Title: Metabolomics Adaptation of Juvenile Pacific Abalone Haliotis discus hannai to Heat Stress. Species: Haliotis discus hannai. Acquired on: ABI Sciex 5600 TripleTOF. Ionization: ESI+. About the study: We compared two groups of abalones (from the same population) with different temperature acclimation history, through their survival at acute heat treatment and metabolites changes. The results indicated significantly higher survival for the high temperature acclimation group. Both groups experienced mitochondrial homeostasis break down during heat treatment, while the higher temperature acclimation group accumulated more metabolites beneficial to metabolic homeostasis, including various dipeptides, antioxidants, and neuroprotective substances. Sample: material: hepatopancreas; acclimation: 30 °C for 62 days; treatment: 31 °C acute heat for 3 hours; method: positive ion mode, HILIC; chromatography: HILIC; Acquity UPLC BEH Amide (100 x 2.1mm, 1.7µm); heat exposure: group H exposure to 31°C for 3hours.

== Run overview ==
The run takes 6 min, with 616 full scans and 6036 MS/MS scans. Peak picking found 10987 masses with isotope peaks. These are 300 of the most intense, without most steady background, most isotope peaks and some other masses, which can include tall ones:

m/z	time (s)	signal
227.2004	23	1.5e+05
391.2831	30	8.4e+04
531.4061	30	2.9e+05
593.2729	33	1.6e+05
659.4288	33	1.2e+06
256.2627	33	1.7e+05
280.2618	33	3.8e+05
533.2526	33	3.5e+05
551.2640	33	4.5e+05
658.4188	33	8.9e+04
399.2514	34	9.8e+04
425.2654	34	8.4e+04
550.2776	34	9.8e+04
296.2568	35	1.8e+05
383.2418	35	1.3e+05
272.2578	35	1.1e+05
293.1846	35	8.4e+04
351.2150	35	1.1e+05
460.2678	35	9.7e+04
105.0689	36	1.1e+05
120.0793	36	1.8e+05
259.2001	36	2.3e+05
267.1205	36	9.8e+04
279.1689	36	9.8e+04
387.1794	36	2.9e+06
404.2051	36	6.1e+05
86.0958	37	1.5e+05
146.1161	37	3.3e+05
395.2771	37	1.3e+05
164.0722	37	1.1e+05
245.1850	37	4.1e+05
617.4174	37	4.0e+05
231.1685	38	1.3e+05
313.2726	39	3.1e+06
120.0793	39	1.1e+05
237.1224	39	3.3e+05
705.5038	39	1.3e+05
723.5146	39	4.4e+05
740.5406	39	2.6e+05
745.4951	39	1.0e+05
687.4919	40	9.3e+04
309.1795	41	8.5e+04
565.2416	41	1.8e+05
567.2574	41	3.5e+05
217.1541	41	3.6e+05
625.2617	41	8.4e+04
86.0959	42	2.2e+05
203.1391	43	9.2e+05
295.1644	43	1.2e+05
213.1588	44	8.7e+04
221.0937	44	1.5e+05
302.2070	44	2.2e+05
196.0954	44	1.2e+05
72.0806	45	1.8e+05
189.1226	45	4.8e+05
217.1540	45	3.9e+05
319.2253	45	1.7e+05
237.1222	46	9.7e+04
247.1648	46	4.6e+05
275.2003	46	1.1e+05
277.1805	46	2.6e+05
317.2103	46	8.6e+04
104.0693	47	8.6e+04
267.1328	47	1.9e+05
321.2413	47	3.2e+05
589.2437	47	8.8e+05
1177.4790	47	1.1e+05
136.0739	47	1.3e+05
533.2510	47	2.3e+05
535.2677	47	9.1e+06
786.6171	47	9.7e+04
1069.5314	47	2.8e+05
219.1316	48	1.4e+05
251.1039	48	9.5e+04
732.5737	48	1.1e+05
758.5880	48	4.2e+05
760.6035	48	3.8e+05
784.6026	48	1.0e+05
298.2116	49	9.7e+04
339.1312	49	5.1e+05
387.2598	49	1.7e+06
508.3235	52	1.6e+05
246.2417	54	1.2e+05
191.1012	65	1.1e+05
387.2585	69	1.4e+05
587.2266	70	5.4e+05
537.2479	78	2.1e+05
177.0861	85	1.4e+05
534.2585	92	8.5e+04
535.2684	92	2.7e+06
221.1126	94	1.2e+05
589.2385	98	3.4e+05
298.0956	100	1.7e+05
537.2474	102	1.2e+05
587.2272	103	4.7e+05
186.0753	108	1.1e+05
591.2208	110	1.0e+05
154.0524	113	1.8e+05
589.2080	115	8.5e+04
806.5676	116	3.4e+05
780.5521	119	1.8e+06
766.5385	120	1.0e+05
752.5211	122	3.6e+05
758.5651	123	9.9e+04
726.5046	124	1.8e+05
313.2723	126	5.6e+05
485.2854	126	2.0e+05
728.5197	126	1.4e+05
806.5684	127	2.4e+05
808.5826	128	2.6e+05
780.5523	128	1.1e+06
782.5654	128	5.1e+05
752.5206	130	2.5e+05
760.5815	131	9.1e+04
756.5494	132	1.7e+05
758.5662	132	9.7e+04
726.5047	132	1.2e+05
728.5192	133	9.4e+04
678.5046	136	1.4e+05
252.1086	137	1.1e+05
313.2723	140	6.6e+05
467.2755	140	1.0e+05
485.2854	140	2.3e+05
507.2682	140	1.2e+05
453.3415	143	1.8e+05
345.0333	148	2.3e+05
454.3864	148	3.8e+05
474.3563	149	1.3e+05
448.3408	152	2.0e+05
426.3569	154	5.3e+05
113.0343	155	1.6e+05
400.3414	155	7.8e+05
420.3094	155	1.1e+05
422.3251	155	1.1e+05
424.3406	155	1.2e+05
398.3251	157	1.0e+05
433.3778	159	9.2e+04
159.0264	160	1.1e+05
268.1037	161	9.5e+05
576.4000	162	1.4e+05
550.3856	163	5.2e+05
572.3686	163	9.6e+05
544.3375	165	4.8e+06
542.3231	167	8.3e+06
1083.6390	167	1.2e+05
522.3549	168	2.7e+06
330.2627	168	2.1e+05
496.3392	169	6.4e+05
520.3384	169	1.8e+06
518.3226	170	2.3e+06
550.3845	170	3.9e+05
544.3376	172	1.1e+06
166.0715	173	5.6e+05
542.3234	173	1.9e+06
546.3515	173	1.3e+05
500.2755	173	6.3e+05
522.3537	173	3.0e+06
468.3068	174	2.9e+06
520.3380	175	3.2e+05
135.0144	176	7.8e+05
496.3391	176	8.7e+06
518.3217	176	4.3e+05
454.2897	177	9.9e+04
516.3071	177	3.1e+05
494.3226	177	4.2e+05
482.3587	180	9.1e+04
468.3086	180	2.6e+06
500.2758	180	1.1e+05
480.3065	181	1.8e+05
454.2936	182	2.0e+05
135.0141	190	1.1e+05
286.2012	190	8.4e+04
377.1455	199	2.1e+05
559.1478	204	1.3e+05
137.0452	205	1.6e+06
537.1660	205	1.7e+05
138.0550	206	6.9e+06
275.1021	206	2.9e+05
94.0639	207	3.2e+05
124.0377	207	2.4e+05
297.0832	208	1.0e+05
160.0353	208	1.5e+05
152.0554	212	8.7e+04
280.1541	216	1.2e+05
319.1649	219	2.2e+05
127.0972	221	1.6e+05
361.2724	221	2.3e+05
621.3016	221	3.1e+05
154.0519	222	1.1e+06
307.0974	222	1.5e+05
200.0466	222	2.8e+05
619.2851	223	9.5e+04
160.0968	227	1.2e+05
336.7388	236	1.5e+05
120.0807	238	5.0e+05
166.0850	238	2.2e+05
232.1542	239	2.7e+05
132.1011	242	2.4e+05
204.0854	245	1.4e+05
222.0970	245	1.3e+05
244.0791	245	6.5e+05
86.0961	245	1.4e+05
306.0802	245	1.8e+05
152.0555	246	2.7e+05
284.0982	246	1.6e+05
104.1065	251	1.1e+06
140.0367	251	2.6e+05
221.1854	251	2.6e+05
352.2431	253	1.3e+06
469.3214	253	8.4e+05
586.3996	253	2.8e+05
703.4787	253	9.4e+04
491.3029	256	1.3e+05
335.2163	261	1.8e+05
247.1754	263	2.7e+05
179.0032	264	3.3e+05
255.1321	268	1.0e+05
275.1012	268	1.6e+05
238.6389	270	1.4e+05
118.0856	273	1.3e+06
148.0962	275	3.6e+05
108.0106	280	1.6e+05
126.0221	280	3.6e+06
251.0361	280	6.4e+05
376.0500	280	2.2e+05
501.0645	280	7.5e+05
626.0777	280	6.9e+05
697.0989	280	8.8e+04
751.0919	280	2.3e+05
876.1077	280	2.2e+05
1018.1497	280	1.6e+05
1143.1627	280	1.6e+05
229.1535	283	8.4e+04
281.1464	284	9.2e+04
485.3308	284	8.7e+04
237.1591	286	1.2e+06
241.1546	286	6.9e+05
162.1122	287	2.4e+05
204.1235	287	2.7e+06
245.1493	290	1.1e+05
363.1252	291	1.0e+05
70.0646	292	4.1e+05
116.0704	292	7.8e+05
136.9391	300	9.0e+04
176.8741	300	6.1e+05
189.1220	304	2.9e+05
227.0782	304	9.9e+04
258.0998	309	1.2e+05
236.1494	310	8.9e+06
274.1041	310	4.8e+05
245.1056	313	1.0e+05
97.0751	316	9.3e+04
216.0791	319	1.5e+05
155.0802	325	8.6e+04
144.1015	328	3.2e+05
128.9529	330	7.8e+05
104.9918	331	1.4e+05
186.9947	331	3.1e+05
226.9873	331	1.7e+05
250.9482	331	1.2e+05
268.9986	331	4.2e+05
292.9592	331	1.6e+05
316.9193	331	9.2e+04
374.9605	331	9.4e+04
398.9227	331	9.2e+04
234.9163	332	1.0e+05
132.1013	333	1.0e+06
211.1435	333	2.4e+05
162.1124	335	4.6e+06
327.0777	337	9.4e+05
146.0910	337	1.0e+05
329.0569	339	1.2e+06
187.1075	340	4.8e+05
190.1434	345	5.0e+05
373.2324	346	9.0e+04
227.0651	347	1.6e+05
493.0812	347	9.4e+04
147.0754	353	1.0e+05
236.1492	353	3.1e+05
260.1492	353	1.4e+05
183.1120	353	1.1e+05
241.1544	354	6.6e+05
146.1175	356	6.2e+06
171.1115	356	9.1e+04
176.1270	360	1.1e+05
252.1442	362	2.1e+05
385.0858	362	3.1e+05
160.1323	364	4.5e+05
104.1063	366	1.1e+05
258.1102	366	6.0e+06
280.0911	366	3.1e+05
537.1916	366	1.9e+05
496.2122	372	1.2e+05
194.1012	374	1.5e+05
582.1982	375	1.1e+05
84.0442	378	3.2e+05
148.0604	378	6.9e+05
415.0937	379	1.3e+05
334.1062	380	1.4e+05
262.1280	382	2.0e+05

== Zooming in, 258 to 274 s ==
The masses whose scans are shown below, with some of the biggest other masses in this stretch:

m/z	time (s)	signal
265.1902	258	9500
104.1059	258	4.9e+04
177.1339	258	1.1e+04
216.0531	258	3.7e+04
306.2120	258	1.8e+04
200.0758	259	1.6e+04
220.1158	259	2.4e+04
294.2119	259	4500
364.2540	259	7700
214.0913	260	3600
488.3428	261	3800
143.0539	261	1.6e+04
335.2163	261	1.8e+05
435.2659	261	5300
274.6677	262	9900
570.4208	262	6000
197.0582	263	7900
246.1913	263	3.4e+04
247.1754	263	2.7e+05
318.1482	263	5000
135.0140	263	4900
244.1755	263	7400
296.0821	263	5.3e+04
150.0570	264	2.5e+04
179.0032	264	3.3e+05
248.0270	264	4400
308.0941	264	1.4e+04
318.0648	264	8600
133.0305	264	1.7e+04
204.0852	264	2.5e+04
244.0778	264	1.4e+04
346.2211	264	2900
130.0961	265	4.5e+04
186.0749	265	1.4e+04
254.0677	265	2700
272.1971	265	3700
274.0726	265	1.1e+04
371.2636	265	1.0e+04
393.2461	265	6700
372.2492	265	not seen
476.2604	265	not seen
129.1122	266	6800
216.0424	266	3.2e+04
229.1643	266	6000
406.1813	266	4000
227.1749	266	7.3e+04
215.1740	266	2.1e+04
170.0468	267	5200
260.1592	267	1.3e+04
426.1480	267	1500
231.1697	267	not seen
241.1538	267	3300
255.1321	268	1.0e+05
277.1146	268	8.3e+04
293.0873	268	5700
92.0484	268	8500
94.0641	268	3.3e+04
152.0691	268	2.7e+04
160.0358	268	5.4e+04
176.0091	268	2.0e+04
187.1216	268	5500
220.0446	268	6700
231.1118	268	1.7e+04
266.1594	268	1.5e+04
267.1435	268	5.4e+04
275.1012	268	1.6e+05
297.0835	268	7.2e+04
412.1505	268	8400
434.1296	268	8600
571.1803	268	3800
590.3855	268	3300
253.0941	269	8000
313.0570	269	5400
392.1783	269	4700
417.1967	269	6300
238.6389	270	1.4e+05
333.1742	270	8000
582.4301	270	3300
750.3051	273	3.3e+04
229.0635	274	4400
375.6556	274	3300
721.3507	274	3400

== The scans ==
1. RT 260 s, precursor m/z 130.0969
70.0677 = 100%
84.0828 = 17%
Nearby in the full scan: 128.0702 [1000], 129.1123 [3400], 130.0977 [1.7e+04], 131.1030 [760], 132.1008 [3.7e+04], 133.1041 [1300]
Ion C5H12N3O+, likely [M+H]+ of C5H11N3O; structure open. Some main peaks are unassigned, so the spectrum may be mixed.

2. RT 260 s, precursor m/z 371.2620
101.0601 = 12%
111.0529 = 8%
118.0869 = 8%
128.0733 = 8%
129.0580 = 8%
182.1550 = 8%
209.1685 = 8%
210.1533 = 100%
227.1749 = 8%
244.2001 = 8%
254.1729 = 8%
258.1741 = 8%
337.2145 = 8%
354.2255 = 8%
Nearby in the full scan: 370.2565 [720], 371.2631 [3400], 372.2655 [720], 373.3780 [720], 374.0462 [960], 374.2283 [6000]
Ion formula C18H35N4O4+; adduct and structure open. This scan alone may not settle the call. Some main peaks are unassigned, so the spectrum may be mixed.

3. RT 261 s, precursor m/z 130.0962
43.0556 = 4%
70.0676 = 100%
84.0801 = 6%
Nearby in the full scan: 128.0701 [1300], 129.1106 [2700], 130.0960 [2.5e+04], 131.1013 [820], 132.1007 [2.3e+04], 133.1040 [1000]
Ion C5H12N3O+, likely [M+H]+ of C5H11N3O; structure open. Some main peaks are unassigned, so the spectrum may be mixed.

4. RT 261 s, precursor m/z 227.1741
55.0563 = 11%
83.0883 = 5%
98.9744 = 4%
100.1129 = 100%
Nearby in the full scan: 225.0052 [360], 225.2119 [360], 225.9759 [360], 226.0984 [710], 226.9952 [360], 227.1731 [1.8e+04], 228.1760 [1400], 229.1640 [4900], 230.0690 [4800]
Ion formula C12H23N2O2+; adduct and structure open. This scan alone may not settle the call.
Possible structures for C12H22N2O2 [M+H]+ (probability):
- 1,8-diazacyclotetradecane-2,7-dione, O=C1CCCCC(=O)NCCCCCCN1 (42%)
- other (58%)
Annotated peaks:
- 100.1129: C6H14N+

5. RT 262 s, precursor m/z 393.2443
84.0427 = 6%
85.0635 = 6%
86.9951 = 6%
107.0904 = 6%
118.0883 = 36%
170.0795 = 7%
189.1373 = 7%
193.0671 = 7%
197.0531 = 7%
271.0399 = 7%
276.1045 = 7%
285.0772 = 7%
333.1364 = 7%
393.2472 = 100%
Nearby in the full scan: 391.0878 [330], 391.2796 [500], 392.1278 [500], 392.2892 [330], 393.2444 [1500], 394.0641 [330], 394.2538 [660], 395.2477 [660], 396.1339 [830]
By mass alone: 118.0883 C5H12NO2+. No confident formula. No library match.

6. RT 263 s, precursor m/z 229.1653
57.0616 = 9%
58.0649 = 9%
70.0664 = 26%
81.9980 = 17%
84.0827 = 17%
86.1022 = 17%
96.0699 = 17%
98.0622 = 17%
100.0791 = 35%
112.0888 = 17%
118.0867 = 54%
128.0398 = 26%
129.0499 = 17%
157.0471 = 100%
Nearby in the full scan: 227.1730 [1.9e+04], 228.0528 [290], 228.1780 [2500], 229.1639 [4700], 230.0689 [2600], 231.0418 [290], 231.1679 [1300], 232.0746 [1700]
By mass alone: 118.0867 C5H12NO2+, 70.0664 C4H8N+, 58.0649 C3H8N+. Possible markers: 70.0664 (proline immonium). No confident formula. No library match.

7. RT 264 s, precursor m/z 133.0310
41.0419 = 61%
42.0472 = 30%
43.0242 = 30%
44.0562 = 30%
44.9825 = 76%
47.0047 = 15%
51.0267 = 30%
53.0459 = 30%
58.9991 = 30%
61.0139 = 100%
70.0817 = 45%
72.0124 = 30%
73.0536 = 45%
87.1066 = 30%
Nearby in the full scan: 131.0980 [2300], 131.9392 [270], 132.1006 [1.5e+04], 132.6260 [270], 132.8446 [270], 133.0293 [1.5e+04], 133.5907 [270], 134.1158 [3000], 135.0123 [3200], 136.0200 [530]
Tentative composition C5H9O2S+. The call may need more than this one scan. Some main peaks are unassigned, so the spectrum may be mixed.

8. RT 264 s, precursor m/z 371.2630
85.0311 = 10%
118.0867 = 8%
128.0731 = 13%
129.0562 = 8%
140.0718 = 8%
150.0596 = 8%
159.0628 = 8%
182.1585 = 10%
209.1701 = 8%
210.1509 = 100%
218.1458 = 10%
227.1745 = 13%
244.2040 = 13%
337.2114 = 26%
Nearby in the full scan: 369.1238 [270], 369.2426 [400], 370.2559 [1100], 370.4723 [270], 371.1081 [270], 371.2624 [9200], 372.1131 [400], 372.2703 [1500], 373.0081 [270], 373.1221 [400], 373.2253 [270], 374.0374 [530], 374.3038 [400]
Likely N'-[6-[(6-amino-6-oxohexanoyl)amino]hexyl]hexanediamide, NC(=O)CCCCC(=O)NCCCCCCNC(=O)CCCCC(N)=O (C18H34N4O4, [M+H]+). This scan alone may not settle the call.
Possible structures for C18H34N4O4 [M+H]+ (probability):
- N'-[6-[(6-amino-6-oxohexanoyl)amino]hexyl]hexanediamide, NC(=O)CCCCC(=O)NCCCCCCNC(=O)CCCCC(N)=O (71%)
- other (29%)
Annotated peaks:
- 244.2040: C12H26N3O2+
- 210.1509: C12H20NO2+
- 140.0718: C7H10NO2+
- 129.0562: C6H9O3+
- 128.0731: C6H10NO2+
- 118.0867: C5H12NO2+

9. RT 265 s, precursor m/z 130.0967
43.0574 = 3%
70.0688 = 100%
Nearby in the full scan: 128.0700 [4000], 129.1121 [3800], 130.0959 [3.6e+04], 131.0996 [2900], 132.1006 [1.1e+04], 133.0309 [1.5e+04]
Ion C5H12N3O+, likely [M+H]+ of C5H11N3O; structure open. Some main peaks are unassigned, so the spectrum may be mixed.

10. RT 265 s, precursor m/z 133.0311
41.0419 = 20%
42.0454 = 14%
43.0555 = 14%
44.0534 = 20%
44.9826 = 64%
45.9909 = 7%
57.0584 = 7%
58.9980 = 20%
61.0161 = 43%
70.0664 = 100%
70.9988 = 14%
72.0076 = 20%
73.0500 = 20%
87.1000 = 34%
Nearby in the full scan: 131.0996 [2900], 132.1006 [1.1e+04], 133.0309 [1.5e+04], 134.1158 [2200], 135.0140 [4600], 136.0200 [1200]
By mass alone: 70.0664 C4H8N+, 43.0555 C3H7+. Possible markers: 70.0664 (proline immonium). No confident formula. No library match.

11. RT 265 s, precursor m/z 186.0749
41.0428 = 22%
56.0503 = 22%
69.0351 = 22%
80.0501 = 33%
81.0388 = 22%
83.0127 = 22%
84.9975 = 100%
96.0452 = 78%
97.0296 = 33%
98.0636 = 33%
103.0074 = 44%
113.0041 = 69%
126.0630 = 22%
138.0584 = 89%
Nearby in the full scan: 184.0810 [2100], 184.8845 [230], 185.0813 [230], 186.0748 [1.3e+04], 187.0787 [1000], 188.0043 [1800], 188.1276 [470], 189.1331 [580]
Tentative composition C8H12NO4+. Some main peaks are unassigned, so the spectrum may be mixed.

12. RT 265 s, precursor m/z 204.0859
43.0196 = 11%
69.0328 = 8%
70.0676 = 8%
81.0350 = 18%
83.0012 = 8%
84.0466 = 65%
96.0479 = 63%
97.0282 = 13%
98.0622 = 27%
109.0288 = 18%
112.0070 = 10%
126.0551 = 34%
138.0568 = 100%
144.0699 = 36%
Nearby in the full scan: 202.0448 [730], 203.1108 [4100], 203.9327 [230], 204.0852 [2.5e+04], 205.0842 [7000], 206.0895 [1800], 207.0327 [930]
Tentative composition C8H14NO5+. The call may need more than this one scan.
Possible structures (probability):
- N-acetylglucosamine, CC(=O)NC1C(O)OC(CO)C(O)C1O as [M+H-H2O]+ (15%)
- N-Acetyl-D-Mannosamine, CC(=O)NC(C=O)C(O)C(O)C(O)CO as [M+H-H2O]+ (6%)
- CC(=O)NC1C2OCC(O2)C(O)C1O as [M+H]+ (5%)
- other (74%)
Annotated peaks:
- 138.0568: C7H8NO2+
- 126.0551: C6H8NO2+ loss of C2H6O3
- 109.0288: C6H5O2+
- 98.0622: C5H8NO+
- 97.0282: C5H5O2+
- 84.0466: C4H6NO+
- 81.0350: C5H5O+
- 69.0328: C4H5O+
- 43.0196: C2H3O+

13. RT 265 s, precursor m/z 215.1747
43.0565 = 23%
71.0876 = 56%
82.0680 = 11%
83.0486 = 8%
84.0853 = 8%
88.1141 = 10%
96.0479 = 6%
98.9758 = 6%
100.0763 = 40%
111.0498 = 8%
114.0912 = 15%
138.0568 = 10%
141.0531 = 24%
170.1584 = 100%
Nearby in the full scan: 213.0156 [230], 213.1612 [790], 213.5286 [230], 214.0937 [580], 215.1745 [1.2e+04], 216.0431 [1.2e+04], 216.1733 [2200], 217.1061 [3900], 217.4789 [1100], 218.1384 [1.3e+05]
Tentative composition C11H23N2O2+. The call may need more than this one scan. Some main peaks are unassigned, so the spectrum may be mixed.

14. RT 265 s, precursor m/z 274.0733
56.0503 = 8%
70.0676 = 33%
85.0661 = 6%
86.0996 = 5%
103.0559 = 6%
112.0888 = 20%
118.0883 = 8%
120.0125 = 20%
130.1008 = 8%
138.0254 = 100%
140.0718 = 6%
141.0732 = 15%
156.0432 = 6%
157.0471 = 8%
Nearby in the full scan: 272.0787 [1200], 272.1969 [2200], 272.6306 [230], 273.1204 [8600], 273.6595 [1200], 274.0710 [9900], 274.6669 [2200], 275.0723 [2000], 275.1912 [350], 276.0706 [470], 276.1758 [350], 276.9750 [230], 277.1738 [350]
By mass alone: 118.0883 C5H12NO2+, 103.0559 C8H7+, 56.0503 C3H6N+. No confident formula. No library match.

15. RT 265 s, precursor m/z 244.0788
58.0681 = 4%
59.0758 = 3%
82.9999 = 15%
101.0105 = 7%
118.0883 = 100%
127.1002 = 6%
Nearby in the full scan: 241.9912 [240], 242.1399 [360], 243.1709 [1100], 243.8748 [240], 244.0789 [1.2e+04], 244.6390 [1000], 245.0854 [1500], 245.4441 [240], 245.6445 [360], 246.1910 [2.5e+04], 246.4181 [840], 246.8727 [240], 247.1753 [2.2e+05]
By mass alone: 118.0883 C5H12NO2+. Formula candidates: C8H15NNaO6+ 0.24. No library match.

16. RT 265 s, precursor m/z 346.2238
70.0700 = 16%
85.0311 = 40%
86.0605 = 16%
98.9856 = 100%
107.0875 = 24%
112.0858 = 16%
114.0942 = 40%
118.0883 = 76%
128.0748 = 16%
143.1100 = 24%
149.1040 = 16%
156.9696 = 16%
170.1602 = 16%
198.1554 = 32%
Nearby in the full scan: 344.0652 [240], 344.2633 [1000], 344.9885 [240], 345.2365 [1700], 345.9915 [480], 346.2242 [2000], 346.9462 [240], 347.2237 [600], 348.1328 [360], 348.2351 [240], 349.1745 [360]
Tentative composition C17H32NO6+. The call may need more than this one scan. Some main peaks are unassigned, so the spectrum may be mixed.

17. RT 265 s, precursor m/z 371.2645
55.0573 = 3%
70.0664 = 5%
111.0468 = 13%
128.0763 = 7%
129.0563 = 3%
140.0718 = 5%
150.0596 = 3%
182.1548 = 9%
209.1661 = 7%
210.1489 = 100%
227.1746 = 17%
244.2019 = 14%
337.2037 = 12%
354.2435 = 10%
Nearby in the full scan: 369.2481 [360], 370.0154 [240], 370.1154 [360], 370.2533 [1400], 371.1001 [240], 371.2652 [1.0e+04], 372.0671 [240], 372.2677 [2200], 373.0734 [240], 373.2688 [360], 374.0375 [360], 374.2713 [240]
Likely N'-[6-[(6-amino-6-oxohexanoyl)amino]hexyl]hexanediamide, NC(=O)CCCCC(=O)NCCCCCCNC(=O)CCCCC(N)=O (C18H34N4O4, [M+H]+). This scan alone may not settle the call.
Possible structures for C18H34N4O4 [M+H]+ (probability):
- N'-[6-[(6-amino-6-oxohexanoyl)amino]hexyl]hexanediamide, NC(=O)CCCCC(=O)NCCCCCCNC(=O)CCCCC(N)=O (71%)
- other (29%)
Annotated peaks:
- 354.2435: C18H32N3O4+ loss of NH3
- 244.2019: C12H26N3O2+
- 209.1661: C12H21N2O+
- 182.1548: C11H20NO+
- 140.0718: C7H10NO2+
- 70.0664: C4H8N+

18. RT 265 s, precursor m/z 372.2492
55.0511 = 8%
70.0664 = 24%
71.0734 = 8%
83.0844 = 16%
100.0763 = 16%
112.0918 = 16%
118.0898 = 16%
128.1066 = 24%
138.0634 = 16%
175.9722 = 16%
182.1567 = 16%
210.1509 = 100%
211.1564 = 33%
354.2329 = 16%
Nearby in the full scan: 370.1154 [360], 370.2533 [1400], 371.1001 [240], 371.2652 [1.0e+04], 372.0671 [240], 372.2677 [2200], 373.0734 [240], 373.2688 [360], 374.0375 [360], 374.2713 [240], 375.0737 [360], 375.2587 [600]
By mass alone: 70.0664 C4H8N+. Possible markers: 70.0664 (proline immonium). No confident formula. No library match.

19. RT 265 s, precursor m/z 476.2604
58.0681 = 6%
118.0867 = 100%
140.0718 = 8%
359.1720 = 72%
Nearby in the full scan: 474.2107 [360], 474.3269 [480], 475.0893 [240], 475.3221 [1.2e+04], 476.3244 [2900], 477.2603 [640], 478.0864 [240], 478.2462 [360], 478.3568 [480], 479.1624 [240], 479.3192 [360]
By mass alone: 118.0867 C5H12NO2+. Formula candidates: C21H38N3O9+ 0.10. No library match.

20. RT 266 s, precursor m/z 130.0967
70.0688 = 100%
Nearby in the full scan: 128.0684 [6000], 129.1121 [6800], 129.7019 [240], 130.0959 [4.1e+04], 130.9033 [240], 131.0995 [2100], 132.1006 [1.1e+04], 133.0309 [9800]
Ion C5H12N3O+, likely [M+H]+ of C5H11N3O; structure open. Some main peaks are unassigned, so the spectrum may be mixed.

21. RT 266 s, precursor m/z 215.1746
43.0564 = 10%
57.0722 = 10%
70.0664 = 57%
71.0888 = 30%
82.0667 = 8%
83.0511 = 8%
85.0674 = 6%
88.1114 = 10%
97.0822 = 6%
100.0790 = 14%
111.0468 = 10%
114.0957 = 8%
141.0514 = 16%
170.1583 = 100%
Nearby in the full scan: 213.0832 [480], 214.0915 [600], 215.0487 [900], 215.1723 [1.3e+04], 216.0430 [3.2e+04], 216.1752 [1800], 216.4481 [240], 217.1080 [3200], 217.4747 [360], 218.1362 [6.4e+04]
Tentative composition C11H23N2O2+. The call may need more than this one scan. Some main peaks are unassigned, so the spectrum may be mixed.

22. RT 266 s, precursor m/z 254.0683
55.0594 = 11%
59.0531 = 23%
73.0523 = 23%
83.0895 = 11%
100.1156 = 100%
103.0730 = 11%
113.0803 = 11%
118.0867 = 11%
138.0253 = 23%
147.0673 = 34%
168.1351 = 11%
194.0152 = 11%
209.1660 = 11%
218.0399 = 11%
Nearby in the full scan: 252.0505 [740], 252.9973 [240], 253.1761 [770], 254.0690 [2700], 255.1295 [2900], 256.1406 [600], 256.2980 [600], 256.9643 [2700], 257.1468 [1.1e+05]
By mass alone: 118.0867 C5H12NO2+. No confident formula. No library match.

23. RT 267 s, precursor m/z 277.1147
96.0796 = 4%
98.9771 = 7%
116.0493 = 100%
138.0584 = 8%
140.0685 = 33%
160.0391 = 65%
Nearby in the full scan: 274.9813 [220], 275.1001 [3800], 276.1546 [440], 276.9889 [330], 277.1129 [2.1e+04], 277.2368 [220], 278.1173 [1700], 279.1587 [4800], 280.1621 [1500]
Formula candidates: C12H18N2NaO4+ 0.10. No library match.

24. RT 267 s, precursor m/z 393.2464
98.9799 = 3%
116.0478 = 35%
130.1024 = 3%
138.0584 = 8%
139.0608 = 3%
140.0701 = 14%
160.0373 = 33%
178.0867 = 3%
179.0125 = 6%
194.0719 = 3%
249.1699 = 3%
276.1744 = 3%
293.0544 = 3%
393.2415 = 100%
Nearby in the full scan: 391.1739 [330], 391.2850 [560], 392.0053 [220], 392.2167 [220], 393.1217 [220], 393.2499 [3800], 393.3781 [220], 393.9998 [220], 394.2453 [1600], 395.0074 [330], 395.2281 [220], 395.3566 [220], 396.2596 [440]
No confident formula. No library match.

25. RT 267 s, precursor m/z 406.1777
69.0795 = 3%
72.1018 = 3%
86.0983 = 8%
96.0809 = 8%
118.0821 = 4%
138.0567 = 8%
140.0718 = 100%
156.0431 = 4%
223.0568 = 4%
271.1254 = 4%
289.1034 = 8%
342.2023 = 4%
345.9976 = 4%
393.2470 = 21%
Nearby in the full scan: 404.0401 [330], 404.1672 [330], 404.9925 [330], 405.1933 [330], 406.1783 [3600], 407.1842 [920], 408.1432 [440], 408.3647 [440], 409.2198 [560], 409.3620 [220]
By mass alone: 86.0983 C5H12N+. Formula candidates: C20H28N3O4S+ 0.11. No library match.

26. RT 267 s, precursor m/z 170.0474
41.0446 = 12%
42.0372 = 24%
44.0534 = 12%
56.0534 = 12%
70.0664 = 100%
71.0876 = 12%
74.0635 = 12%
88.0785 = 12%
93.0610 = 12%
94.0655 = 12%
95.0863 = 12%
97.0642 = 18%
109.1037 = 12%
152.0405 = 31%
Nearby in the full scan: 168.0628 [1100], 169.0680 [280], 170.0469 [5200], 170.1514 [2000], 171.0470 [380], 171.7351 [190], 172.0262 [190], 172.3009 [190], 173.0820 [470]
Tentative composition C4H12NO4S+. The call may need more than this one scan. Some main peaks are unassigned, so the spectrum may be mixed.

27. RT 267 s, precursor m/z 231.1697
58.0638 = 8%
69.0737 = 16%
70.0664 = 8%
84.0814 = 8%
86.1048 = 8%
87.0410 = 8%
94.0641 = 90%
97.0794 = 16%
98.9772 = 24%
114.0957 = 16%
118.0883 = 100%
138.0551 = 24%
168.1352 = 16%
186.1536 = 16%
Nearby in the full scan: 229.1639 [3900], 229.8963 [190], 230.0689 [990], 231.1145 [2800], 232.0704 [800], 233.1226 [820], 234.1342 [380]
Tentative composition C11H23N2O3+.

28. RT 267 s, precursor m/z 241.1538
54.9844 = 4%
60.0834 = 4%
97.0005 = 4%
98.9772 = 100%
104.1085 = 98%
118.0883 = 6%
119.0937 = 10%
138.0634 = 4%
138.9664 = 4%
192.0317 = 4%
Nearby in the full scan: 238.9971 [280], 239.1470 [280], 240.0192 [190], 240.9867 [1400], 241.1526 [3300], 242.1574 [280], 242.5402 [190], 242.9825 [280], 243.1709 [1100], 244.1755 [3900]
By mass alone: 118.0883 C5H12NO2+, 104.1085 C5H14NO+. Possible markers: 104.1085 (choline). No confident formula. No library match.

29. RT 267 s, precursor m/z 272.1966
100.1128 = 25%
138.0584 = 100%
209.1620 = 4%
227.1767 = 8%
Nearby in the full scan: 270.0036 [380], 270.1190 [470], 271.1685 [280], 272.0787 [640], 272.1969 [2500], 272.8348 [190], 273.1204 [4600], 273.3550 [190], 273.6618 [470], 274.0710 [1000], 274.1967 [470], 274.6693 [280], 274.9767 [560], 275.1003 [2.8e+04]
Ion formula C13H26N3O3+; adduct and structure open. This scan alone may not settle the call. Some main peaks are unassigned, so the spectrum may be mixed.

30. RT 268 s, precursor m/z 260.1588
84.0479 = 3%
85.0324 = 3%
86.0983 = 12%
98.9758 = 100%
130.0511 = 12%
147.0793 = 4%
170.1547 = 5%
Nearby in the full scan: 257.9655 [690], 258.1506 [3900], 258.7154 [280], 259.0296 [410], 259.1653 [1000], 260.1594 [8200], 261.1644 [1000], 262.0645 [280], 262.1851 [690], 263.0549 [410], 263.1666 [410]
By mass alone: 86.0983 C5H12N+. No confident formula. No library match.

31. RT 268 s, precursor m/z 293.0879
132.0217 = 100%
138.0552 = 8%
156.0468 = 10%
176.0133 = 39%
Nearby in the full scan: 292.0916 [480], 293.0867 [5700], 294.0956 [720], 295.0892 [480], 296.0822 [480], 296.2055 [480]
Formula candidates: C10H18N2O6P+ 0.14. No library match.

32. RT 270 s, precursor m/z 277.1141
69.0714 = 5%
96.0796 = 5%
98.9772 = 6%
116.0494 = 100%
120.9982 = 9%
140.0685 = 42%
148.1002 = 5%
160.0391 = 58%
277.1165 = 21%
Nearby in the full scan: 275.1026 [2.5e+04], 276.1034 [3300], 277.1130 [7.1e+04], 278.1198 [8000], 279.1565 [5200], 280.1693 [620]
Formula candidates: C12H18N2NaO4+ 0.12. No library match.

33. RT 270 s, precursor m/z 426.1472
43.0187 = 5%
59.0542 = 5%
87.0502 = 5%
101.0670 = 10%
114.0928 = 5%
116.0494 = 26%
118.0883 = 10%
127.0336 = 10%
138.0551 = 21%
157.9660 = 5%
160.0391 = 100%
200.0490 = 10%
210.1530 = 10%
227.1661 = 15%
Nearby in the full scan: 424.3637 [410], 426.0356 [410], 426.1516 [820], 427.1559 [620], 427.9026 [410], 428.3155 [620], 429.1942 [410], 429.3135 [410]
By mass alone: 118.0883 C5H12NO2+, 43.0187 C2H3O+. No confident formula. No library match.

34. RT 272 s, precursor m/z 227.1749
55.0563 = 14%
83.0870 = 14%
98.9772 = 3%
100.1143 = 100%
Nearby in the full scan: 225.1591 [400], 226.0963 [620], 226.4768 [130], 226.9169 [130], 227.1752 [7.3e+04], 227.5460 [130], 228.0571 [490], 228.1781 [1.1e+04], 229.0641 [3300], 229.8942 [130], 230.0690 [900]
Ion formula C12H23N2O2+; adduct and structure open.
Possible structures for C12H22N2O2 [M+H]+ (probability):
- 1,8-diazacyclotetradecane-2,7-dione, O=C1CCCCC(=O)NCCCCCCN1 (33%)
- other (67%)
Annotated peaks:
- 100.1143: C6H14N+
- 83.0870: C6H11+

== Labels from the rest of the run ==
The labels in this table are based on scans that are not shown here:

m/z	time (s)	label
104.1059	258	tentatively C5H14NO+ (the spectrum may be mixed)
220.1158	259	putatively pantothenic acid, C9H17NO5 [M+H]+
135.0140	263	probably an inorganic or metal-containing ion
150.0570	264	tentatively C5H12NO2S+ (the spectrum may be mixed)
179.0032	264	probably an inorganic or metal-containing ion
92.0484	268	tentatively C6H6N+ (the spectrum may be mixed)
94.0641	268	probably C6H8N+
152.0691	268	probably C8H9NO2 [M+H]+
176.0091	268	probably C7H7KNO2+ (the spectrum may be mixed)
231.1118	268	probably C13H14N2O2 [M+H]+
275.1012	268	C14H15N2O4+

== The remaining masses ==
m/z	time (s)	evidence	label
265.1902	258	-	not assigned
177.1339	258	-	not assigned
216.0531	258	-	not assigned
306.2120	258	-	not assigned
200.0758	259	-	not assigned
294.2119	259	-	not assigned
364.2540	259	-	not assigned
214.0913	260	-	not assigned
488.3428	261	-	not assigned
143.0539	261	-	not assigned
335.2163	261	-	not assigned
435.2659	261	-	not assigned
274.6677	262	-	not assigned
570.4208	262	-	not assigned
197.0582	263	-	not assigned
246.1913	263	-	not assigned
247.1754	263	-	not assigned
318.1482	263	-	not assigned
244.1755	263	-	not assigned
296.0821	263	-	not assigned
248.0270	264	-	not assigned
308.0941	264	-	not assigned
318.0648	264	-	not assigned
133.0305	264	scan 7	tentatively C5H9O2S+ (the spectrum may be mixed)
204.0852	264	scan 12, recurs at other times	tentatively C8H14NO5+ (perhaps background, or a peak's tail)
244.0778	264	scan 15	not assigned
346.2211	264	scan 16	tentatively C17H32NO6+ (the spectrum may be mixed)
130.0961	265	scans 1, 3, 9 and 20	probably C5H11N3O [M+H]+ (the spectrum may be mixed)
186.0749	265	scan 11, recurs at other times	tentatively C8H12NO4+ (the spectrum may be mixed) (perhaps background, or a peak's tail)
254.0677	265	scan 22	not assigned
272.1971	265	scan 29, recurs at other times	probably C13H26N3O3+ (the spectrum may be mixed) (perhaps background, or a peak's tail)
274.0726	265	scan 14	not assigned
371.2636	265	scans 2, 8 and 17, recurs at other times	likely N'-[6-[(6-amino-6-oxohexanoyl)amino]hexyl]hexanediamide, C18H34N4O4 [M+H]+, usually a lab contaminant (perhaps background, or a peak's tail)
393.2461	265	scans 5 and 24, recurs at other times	not assigned (perhaps background, or a peak's tail)
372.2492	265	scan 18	not assigned
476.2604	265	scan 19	not assigned
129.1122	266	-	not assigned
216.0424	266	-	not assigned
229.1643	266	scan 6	not assigned
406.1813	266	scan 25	not assigned
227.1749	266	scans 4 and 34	probably C12H23N2O2+
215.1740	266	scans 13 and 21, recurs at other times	tentatively C11H23N2O2+ (the spectrum may be mixed) (perhaps background, or a peak's tail)
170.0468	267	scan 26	tentatively C4H12NO4S+ (the spectrum may be mixed)
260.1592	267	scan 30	not assigned
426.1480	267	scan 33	not assigned
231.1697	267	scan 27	tentatively C11H23N2O3+ (not in the survey scan, so doubtful)
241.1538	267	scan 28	not assigned
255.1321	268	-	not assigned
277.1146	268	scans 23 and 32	not assigned
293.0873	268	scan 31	not assigned
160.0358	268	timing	probably [M+Na]+ of the molecule that gives 176.0091 (C7H7NO2)
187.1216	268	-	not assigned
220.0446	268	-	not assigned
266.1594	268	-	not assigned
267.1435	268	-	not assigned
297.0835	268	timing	probably [M+Na]+ of the molecule that gives 275.1012 (C14H14N2O4)
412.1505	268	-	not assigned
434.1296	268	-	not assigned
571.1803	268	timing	probably [2M+Na]+ of the molecule that gives 275.1012 (C14H14N2O4)
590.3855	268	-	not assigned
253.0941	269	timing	probably [M+Na]+ of the molecule that gives 231.1118 (C13H14N2O2)
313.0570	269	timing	probably [M+K]+ of the molecule that gives 275.1012 (C14H14N2O4)
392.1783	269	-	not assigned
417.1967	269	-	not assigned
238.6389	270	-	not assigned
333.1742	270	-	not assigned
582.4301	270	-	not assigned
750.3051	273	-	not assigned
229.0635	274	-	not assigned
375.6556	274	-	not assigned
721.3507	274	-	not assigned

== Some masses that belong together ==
- At 268 s, 2 masses probably come from one molecule, C13H14N2O2: 231.1118 [M+H]+ and 253.0941 [M+Na]+.
- At 268 s, 4 masses probably come from one molecule, C14H14N2O4: 275.1012 [M+H]+, 297.0835 [M+Na]+, 313.0570 [M+K]+ and 571.1803 [2M+Na]+.
- At 268 s, 2 masses probably come from one molecule, C7H7NO2: 176.0091 [M+K]+ and 160.0358 [M+Na]+.